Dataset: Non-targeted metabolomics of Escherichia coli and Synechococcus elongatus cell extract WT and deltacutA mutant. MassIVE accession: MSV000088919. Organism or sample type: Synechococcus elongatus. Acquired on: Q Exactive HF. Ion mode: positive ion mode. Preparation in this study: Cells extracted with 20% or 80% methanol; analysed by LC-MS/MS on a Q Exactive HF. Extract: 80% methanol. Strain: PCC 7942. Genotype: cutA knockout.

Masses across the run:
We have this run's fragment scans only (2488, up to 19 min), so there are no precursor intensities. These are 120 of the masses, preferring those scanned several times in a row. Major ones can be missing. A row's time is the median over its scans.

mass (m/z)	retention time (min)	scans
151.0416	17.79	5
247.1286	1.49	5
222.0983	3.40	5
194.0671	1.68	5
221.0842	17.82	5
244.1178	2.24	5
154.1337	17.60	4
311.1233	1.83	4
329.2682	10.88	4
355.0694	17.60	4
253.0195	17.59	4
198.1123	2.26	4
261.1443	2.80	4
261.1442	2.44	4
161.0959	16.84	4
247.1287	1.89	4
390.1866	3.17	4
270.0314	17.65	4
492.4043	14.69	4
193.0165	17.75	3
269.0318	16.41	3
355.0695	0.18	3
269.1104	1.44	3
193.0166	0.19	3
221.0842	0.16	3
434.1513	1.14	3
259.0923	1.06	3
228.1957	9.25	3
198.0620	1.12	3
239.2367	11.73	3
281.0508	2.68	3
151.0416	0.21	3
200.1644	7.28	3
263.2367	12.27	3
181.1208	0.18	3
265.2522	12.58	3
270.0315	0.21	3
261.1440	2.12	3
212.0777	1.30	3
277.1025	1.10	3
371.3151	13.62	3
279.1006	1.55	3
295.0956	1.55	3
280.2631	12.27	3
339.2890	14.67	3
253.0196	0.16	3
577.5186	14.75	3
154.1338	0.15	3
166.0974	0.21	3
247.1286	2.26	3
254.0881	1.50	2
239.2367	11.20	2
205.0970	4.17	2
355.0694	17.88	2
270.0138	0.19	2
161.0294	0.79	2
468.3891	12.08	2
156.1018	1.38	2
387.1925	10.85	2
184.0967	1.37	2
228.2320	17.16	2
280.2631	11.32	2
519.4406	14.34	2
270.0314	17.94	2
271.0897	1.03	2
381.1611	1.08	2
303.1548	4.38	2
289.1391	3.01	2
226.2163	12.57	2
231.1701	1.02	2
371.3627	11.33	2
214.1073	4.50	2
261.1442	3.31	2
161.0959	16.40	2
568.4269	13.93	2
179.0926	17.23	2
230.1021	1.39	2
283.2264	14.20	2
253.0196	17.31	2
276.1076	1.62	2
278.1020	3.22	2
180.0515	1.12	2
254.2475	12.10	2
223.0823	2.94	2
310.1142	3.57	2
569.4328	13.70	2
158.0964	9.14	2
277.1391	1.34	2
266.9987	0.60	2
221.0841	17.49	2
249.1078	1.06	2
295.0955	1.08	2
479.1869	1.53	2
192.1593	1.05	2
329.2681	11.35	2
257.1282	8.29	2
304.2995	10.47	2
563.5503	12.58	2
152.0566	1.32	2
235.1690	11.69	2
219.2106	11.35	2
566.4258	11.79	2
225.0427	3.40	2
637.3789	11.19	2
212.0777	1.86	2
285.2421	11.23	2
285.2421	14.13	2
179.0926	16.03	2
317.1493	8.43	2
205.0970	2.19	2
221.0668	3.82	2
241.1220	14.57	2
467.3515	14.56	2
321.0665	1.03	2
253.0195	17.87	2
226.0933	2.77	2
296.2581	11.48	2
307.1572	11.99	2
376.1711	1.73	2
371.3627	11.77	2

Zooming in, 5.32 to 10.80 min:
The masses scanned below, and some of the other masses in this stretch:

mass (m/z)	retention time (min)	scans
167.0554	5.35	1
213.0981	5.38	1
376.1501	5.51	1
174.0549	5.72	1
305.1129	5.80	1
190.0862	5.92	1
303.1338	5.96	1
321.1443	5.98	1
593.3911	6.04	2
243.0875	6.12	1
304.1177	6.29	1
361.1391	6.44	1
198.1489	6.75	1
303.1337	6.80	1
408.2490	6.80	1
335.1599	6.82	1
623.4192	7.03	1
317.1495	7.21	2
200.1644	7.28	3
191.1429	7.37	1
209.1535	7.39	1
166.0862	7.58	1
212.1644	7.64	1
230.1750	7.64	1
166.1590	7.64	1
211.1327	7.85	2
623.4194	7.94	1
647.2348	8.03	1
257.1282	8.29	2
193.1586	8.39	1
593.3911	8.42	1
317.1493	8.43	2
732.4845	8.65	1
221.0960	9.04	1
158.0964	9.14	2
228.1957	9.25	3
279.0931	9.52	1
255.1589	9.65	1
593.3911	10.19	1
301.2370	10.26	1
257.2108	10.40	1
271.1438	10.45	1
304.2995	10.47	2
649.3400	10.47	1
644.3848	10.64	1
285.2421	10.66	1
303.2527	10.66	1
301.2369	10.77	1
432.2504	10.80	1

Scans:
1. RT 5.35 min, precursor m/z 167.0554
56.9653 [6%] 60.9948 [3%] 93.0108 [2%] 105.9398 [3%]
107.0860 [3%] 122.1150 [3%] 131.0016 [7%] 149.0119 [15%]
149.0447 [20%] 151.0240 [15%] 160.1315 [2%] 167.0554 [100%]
Precursor loses H2O to 149.0447. By mass alone: 149.0447 C5H9O5+. No confident formula. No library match.

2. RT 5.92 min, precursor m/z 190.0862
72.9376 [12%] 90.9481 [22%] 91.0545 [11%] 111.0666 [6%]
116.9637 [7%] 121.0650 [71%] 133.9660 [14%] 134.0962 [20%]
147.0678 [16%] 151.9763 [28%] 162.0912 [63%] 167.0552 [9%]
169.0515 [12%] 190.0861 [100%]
Tentative composition C11H12NO2+. The call may need more than this one scan.
Peak formulas, by exact mass:
91.0545 C7H7+ (loss of C4H5NO2)
121.0650 C8H9O+ (loss of C3H3NO)
134.0962 C9H12N+ (loss of C2O2)
147.0678 C9H9NO+•
162.0912 C10H12NO+ (loss of CO)
190.0861 C11H12NO2+ precursor

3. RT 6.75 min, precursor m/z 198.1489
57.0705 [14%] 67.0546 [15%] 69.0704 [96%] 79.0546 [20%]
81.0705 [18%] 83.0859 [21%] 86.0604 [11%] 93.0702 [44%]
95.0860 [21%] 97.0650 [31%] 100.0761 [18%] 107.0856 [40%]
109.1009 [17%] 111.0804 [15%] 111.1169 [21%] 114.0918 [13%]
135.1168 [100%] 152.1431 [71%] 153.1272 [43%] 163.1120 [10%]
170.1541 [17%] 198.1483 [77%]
Ion formula C11H20NO2+; adduct and structure open.
Ranked candidates:
0.09 azacyclododecane-2,12-dione, O=C1CCCCCCCCCC(=O)N1 as [M+H]+
0.03 11-amino-11-oxoundecanoic acid, NC(=O)CCCCCCCCCC(=O)O as [M+H-H2O]+ (in silico)
0.88 not listed
Peak formulas, by exact mass:
57.0705 C4H9+
67.0546 C5H7+
69.0704 C5H9+
79.0546 C6H7+
81.0705 C6H9+
83.0859 C6H11+
86.0604 C4H8NO+
93.0702 C7H9+
95.0860 C7H11+
97.0650 C6H9O+
100.0761 C5H10NO+ (loss of C6H10O)
107.0856 C8H11+ (loss of C3H9NO2)
109.1009 C8H13+ (loss of C3H7NO2)
111.0804 C7H11O+ (loss of C4H9NO)
111.1169 C8H15+ (loss of C3H5NO2)
114.0918 C6H12NO+ (loss of C5H8O)
135.1168 C10H15+ (loss of CH5NO2)
152.1431 C10H18N+ (loss of CH2O2)
153.1272 C10H17O+ (loss of CH3NO)
163.1120 C11H15O+ (loss of H2O + NH3)
170.1541 C10H20NO+ (loss of CO)
198.1483 C11H20NO2+ precursor

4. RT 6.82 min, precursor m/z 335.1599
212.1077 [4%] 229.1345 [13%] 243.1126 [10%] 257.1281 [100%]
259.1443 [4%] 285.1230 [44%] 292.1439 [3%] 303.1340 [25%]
Likely formula C17H22N2O5 ([M+H]+, ion C17H23N2O5+).
Peak formulas, by exact mass:
212.1077 C14H14NO+
229.1345 C14H17N2O+
243.1126 C14H15N2O2+ (loss of C3H8O3)
257.1281 C15H17N2O2+ (loss of C2H6O3)
259.1443 C15H19N2O2+ (loss of C2H4O3)
285.1230 C16H17N2O3+
303.1340 C16H19N2O4+ (loss of CH4O)

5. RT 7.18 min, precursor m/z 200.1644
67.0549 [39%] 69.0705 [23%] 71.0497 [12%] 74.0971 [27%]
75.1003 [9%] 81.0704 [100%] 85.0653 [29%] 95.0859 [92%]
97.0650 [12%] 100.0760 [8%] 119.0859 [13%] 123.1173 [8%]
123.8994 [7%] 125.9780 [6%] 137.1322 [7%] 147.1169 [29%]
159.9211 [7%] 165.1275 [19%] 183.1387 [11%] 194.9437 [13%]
Ion formula C11H22NO2+; adduct and structure open.
Peak formulas, by exact mass:
67.0549 C5H7+
69.0705 C5H9+
71.0497 C4H7O+
74.0971 C4H12N+
81.0704 C6H9+
85.0653 C5H9O+
95.0859 C7H11+
97.0650 C6H9O+
100.0760 C5H10NO+
119.0859 C9H11+
123.1173 C9H15+ (loss of C2H7NO2)
137.1322 C10H17+ (loss of CH5NO2)
147.1169 C11H15+ (loss of 2 H2O + NH3)
165.1275 C11H17O+ (loss of H2O + NH3)
183.1387 C11H19O2+ (loss of NH3)

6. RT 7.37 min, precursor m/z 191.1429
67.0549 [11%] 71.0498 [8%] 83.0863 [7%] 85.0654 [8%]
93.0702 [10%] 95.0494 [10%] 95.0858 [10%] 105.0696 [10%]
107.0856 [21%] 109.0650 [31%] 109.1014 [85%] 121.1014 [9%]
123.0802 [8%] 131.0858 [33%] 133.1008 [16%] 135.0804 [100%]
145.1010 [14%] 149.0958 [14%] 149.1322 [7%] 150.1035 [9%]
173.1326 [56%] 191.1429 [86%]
Ion formula C13H19O+; adduct and structure open.
Ranked candidates for C13H18O [M+H]+:
0.23 4-(2,6,6-trimethylcyclohex-2-en-1-ylidene)but-3-en-2-one, CC(=O)C=C=C1C(C)=CCCC1(C)C
0.08 4-(6,6-dimethyl-2-bicyclo[3.1.1]hept-2-enyl)but-3-en-2-one, CC(=O)C=CC1=CCC2CC1C2(C)C
0.69 not listed
Peak formulas, by exact mass:
67.0549 C5H7+
71.0498 C4H7O+
83.0863 C6H11+
85.0654 C5H9O+
93.0702 C7H9+ (loss of C6H10O)
95.0494 C6H7O+ (loss of C7H12)
95.0858 C7H11+ (loss of C6H8O)
105.0696 C8H9+ (loss of C5H10O)
107.0856 C8H11+ (loss of C5H8O)
109.0650 C7H9O+ (loss of C6H10)
109.1014 C8H13+ (loss of C5H6O)
121.1014 C9H13+ (loss of C4H6O)
123.0802 C8H11O+ (loss of C5H8)
131.0858 C10H11+ (loss of C3H8O)
133.1008 C10H13+ (loss of C3H6O)
135.0804 C9H11O+ (loss of C4H8)
145.1010 C11H13+ (loss of C2H6O)
149.0958 C10H13O+ (loss of C3H6)
149.1322 C11H17+ (loss of C2H2O)
173.1326 C13H17+ (loss of H2O)
191.1429 C13H19O+ precursor

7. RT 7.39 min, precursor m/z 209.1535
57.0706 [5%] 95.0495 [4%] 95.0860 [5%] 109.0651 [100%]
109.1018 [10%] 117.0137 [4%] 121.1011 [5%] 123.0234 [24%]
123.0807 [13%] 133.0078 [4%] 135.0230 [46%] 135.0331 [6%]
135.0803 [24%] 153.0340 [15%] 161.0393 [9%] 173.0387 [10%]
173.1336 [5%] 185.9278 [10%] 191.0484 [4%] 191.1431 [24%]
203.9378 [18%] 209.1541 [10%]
Ion formula C13H21O2+; adduct and structure open.
Peak formulas, by exact mass:
57.0706 C4H9+
95.0860 C7H11+
109.0651 C7H9O+
109.1018 C8H13+
121.1011 C9H13+ (loss of C4H8O2)
123.0807 C8H11O+ (loss of C5H10O)
135.0803 C9H11O+ (loss of C4H10O)
173.1336 C13H17+ (loss of 2 H2O)
191.1431 C13H19O+ (loss of H2O)
209.1541 C13H21O2+ precursor

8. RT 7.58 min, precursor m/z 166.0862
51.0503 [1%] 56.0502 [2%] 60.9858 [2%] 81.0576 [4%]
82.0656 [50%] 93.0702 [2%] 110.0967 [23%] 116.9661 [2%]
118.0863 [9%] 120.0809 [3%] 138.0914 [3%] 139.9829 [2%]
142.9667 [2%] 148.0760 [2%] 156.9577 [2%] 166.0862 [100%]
Ion formula C9H12NO2+; adduct and structure open.
Peak formulas, by exact mass:
82.0656 C5H8N+ (loss of C4H4O2)
93.0702 C7H9+ (loss of C2H3NO2)
110.0967 C7H12N+ (loss of C2O2)
120.0809 C8H10N+ (loss of CH2O2)
138.0914 C8H12NO+ (loss of CO)
148.0760 C9H10NO+ (loss of H2O)
166.0862 C9H12NO2+ precursor

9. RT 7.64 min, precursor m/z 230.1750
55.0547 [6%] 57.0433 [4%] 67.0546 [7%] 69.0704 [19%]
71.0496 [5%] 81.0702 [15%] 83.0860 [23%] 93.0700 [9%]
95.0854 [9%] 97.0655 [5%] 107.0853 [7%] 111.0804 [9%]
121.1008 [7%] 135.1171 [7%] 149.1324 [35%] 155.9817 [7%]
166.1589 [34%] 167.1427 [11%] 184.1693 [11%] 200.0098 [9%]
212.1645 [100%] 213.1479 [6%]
Likely formula C12H23NO3 ([M+H]+, ion C12H24NO3+). Likely class: Fatty Acyls.
Ranked candidates for C12H23NO3 [M+H]+:
0.21 12-amino-12-oxododecanoic acid, NC(=O)CCCCCCCCCCC(=O)O (in silico)
0.79 not listed
Peak formulas, by exact mass:
55.0547 C4H7+
67.0546 C5H7+
69.0704 C5H9+
71.0496 C4H7O+
81.0702 C6H9+
83.0860 C6H11+
93.0700 C7H9+
95.0854 C7H11+
97.0655 C6H9O+
107.0853 C8H11+
111.0804 C7H11O+
121.1008 C9H13+
135.1171 C10H15+
149.1324 C11H17+
166.1589 C11H20N+ (loss of CH2O2 + H2O)
167.1427 C11H19O+ (loss of CH5NO2)
184.1693 C11H22NO+ (loss of CH2O2)
212.1645 C12H22NO2+ (loss of H2O)
213.1479 C12H21O3+ (loss of NH3)

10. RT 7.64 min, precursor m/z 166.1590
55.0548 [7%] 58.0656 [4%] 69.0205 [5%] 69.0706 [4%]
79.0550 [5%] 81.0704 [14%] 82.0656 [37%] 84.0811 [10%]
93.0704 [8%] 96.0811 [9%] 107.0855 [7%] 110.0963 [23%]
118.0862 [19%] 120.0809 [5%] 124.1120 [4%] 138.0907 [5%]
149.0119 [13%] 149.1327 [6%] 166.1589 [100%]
Ion formula C11H20N+; adduct and structure open. May be an in-source fragment.
Peak formulas, by exact mass:
55.0548 C4H7+
58.0656 C3H8N+
69.0706 C5H9+ (loss of C6H11N)
79.0550 C6H7+ (loss of C5H13N)
81.0704 C6H9+ (loss of C5H11N)
82.0656 C5H8N+ (loss of C6H12)
84.0811 C5H10N+ (loss of C6H10)
93.0704 C7H9+ (loss of C4H11N)
96.0811 C6H10N+ (loss of C5H10)
107.0855 C8H11+ (loss of C3H9N)
110.0963 C7H12N+ (loss of C4H8)
124.1120 C8H14N+ (loss of C3H6)
149.1327 C11H17+ (loss of NH3)
166.1589 C11H20N+ precursor

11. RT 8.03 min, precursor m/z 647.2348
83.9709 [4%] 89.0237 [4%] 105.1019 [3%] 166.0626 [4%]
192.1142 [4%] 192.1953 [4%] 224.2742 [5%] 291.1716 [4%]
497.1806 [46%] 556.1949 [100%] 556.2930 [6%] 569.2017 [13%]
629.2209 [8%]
Ion C30H36FN4O11+; neutral C30H35FN4O11, RDBE 15; structure open.
Peak formulas, by exact mass:
497.1806 C27H29O9+

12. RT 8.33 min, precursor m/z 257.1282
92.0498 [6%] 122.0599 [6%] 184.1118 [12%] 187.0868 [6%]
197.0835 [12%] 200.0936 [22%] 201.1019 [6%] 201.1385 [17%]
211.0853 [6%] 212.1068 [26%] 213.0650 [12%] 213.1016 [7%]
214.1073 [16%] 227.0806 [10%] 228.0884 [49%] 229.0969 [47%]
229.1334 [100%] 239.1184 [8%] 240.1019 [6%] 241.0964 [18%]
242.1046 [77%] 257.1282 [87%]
Ion formula C15H17N2O2+; adduct and structure open. May be an in-source fragment.
Peak formulas, by exact mass:
92.0498 C6H6N+
122.0599 C7H8NO+
184.1118 C13H14N+ (loss of C2H3NO2)
187.0868 C11H11N2O+ (loss of C4H6O)
197.0835 C13H11NO+•
201.1019 C12H13N2O+ (loss of C3H4O)
201.1385 C13H17N2+ (loss of C2O2)
212.1068 C14H14NO+ (loss of CH3NO)
229.0969 C13H13N2O2+ (loss of C2H4)
229.1334 C14H17N2O+ (loss of CO)
239.1184 C15H15N2O+ (loss of H2O)
240.1019 C15H14NO2+ (loss of NH3)
242.1046 C14H14N2O2+•
257.1282 C15H17N2O2+ precursor

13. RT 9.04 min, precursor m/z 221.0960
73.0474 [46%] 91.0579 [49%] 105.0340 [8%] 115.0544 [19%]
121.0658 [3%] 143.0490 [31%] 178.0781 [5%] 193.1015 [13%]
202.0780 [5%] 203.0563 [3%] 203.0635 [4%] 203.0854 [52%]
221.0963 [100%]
Likely formula C16H12O ([M+H]+, ion C16H13O+).
Peak formulas, by exact mass:
105.0340 C7H5O+
115.0544 C9H7+
121.0658 C8H9O+
143.0490 C10H7O+ (loss of C6H6)
193.1015 C15H13+ (loss of CO)
202.0780 C16H10+•
203.0854 C16H11+ (loss of H2O)
221.0963 C16H13O+ precursor

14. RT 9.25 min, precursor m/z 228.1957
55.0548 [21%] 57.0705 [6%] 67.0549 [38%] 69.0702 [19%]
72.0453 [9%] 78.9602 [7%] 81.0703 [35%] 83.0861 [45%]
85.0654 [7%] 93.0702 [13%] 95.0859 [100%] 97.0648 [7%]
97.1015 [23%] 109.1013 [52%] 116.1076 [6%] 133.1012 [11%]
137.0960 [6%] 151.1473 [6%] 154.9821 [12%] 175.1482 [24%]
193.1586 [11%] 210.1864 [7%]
Ion formula C13H26NO2+; adduct and structure open.
Peak formulas, by exact mass:
55.0548 C4H7+
57.0705 C4H9+
67.0549 C5H7+
69.0702 C5H9+
72.0453 C3H6NO+
81.0703 C6H9+
83.0861 C6H11+
85.0654 C5H9O+
93.0702 C7H9+
95.0859 C7H11+
97.0648 C6H9O+
97.1015 C7H13+
109.1013 C8H13+
116.1076 C6H14NO+
133.1012 C10H13+
175.1482 C13H19+ (loss of 2 H2O + NH3)
193.1586 C13H21O+ (loss of H2O + NH3)
210.1864 C13H24NO+ (loss of H2O)

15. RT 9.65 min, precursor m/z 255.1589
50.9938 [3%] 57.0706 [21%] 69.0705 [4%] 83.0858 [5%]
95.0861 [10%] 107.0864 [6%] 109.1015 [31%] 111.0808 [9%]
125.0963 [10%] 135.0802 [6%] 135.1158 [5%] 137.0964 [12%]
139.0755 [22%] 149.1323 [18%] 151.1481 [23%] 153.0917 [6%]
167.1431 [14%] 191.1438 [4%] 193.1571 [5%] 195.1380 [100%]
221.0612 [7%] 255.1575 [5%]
Likely formula C14H22O4 ([M+H]+, ion C14H23O4+).
Peak formulas, by exact mass:
57.0706 C4H9+
83.0858 C6H11+
95.0861 C7H11+
107.0864 C8H11+
109.1015 C8H13+
111.0808 C7H11O+
125.0963 C8H13O+
135.0802 C9H11O+
137.0964 C9H13O+
139.0755 C8H11O2+
149.1323 C11H17+
151.1481 C11H19+
153.0917 C9H13O2+
167.1431 C11H19O+ (loss of C3H4O3)
191.1438 C13H19O+ (loss of CH2O2 + H2O)
195.1380 C12H19O2+ (loss of C2H4O2)
255.1575 C14H23O4+ precursor

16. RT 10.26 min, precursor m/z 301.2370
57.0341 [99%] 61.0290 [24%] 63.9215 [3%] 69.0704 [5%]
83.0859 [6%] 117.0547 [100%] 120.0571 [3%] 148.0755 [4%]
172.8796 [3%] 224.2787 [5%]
Likely formula C17H32O4 ([M+H]+, ion C17H33O4+).
Ranked candidates for C17H32O4 [M+H]+:
0.12 CCCCCCCCCCCC1OCC2OCC(O)C2O1
0.04 CCCCCCCCCCCC1OCC(COC(C)=O)O1 (in silico)
0.84 not listed
Peak formulas, by exact mass:
57.0341 C3H5O+
61.0290 C2H5O2+
69.0704 C5H9+
83.0859 C6H11+
117.0547 C5H9O3+

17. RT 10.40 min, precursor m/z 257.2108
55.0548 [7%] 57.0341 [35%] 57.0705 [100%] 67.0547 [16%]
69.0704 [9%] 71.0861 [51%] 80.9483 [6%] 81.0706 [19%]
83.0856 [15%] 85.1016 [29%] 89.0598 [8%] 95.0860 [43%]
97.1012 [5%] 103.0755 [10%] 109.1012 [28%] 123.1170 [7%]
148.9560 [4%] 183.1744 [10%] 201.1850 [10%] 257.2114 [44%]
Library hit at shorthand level: MG 12:0 | C15H30O4 | [M+H-H2O]+. Belongs to monoacylglycerol.
Peak formulas, by exact mass:
55.0548 C4H7+
57.0341 C3H5O+
57.0705 C4H9+
67.0547 C5H7+
69.0704 C5H9+
71.0861 C5H11+
81.0706 C6H9+
83.0856 C6H11+
85.1016 C6H13+
95.0860 C7H11+
97.1012 C7H13+
103.0755 C5H11O2+
109.1012 C8H13+
123.1170 C9H15+
183.1744 C12H23O+ (loss of C3H6O2)
201.1850 C12H25O2+ (loss of C3H4O)
257.2114 C15H29O3+ precursor

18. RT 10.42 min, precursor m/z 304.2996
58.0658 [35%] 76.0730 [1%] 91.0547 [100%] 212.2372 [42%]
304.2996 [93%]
Benzododecinium, CCCCCCCCCCCC[N+](C)(C)Cc1ccccc1 or a close isomer (C21H38N, [M]+). Likely class: Benzene and substituted derivatives.
Peak formulas, by exact mass:
58.0658 C3H8N+
91.0547 C7H7+
212.2372 C14H30N+ (loss of C7H8)
304.2996 C21H38N+ precursor

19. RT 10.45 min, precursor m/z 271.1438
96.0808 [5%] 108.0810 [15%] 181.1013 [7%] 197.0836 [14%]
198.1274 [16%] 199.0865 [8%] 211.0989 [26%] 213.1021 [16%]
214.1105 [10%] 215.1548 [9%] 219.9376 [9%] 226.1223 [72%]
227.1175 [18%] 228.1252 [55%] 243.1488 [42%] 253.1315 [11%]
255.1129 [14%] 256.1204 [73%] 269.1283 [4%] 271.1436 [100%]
Likely formula C16H18N2O2 ([M+H]+, ion C16H19N2O2+).
Peak formulas, by exact mass:
96.0808 C6H10N+
108.0810 C7H10N+
181.1013 C14H13+ (loss of C2H6N2O2)
197.0836 C13H11NO+•
198.1274 C14H16N+ (loss of C2H3NO2)
199.0865 C12H11N2O+ (loss of C4H8O)
211.0989 C14H13NO+•
213.1021 C13H13N2O+ (loss of C3H6O)
214.1105 C13H14N2O+•
215.1548 C14H19N2+ (loss of C2O2)
226.1223 C15H16NO+ (loss of CH3NO)
227.1175 C14H15N2O+ (loss of C2H4O)
228.1252 C14H16N2O+•
243.1488 C15H19N2O+ (loss of CO)
255.1129 C15H15N2O2+ (loss of CH4)
256.1204 C15H16N2O2+•
271.1436 C16H19N2O2+ precursor

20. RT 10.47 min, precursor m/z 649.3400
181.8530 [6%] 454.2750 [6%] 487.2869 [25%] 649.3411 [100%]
Ion formula C29H54NaO14+; adduct and structure open. Another ion of the same compound would help confirm this.

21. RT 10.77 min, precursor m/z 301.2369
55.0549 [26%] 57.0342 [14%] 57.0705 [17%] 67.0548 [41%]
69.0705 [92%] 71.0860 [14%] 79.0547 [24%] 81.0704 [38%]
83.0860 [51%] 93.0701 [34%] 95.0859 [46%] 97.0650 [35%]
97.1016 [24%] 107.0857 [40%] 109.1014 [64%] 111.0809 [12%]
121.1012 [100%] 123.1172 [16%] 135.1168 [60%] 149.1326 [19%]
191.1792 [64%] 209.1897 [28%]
A weak lead: MG 14:1, C17H32O4, [M+H]+.
Peak formulas, by exact mass:
55.0549 C4H7+
57.0342 C3H5O+
57.0705 C4H9+
67.0548 C5H7+
69.0705 C5H9+
71.0860 C5H11+
79.0547 C6H7+
81.0704 C6H9+
83.0860 C6H11+
93.0701 C7H9+
95.0859 C7H11+
97.0650 C6H9O+
97.1016 C7H13+
107.0857 C8H11+
109.1014 C8H13+
111.0809 C7H11O+
121.1012 C9H13+
123.1172 C9H15+
135.1168 C10H15+
149.1326 C11H17+
191.1792 C14H23+
209.1897 C14H25O+ (loss of C3H8O3)

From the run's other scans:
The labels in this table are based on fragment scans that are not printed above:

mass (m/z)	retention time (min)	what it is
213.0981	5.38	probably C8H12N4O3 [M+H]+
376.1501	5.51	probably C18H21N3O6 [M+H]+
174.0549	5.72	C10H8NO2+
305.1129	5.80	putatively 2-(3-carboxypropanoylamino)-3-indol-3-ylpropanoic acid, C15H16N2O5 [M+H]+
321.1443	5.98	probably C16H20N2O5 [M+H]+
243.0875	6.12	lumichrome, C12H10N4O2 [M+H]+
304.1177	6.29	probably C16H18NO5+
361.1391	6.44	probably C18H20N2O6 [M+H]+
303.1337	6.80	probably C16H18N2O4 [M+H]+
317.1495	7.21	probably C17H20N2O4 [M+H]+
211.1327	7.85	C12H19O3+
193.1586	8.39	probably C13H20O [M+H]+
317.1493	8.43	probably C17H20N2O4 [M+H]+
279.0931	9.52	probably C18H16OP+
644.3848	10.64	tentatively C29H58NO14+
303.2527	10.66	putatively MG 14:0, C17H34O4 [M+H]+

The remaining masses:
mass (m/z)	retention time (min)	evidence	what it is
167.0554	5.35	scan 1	unassigned
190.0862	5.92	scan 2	tentatively C11H12NO2+
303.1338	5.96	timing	probably [M+H-H2O]+ of the molecule that gives 321.1443 (C16H20N2O5)
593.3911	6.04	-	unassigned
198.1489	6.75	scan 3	C11H20NO2+
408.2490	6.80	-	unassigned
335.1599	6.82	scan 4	probably C17H22N2O5 [M+H]+
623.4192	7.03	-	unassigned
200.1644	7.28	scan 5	C11H22NO2+
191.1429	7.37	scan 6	C13H19O+
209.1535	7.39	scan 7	C13H21O2+
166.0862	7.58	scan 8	C9H12NO2+
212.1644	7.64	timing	probably [M+H-H2O]+ of the molecule that gives 230.1750 (C12H23NO3)
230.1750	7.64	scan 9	probably C12H23NO3 [M+H]+
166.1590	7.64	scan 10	C11H20N+
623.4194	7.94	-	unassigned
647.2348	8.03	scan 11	C30H36FN4O11+
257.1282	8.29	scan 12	C15H17N2O2+
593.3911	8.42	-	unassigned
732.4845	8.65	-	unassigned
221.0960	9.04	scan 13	probably C16H12O [M+H]+
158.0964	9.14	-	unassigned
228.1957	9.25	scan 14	C13H26NO2+
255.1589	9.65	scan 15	probably C14H22O4 [M+H]+
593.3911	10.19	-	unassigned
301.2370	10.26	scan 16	probably C17H32O4 [M+H]+
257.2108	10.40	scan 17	putatively MG 12:0, C15H30O4 [M+H-H2O]+
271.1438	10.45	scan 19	probably C16H18N2O2 [M+H]+
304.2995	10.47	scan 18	Benzododecinium or an isomer, C21H38N [M]+, usually a lab contaminant
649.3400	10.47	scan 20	probably C29H54NaO14+
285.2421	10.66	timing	probably [M+H-H2O]+ of the molecule that gives 303.2527 (putatively MG 14:0)
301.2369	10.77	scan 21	tentatively MG 14:1, C17H32O4 [M+H]+
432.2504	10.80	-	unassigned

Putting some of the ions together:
- At 5.98 min, 2 masses probably come from one molecule, C16H20N2O5: 321.1443 [M+H]+ and 303.1338 [M+H-H2O]+.
- At 7.64 min, 2 masses probably come from one molecule, C12H23NO3: 230.1750 [M+H]+ and 212.1644 [M+H-H2O]+.
- At 10.66 min, 2 masses probably come from one molecule, putatively MG 14:0 (C17H34O4): 303.2527 [M+H]+ and 285.2421 [M+H-H2O]+.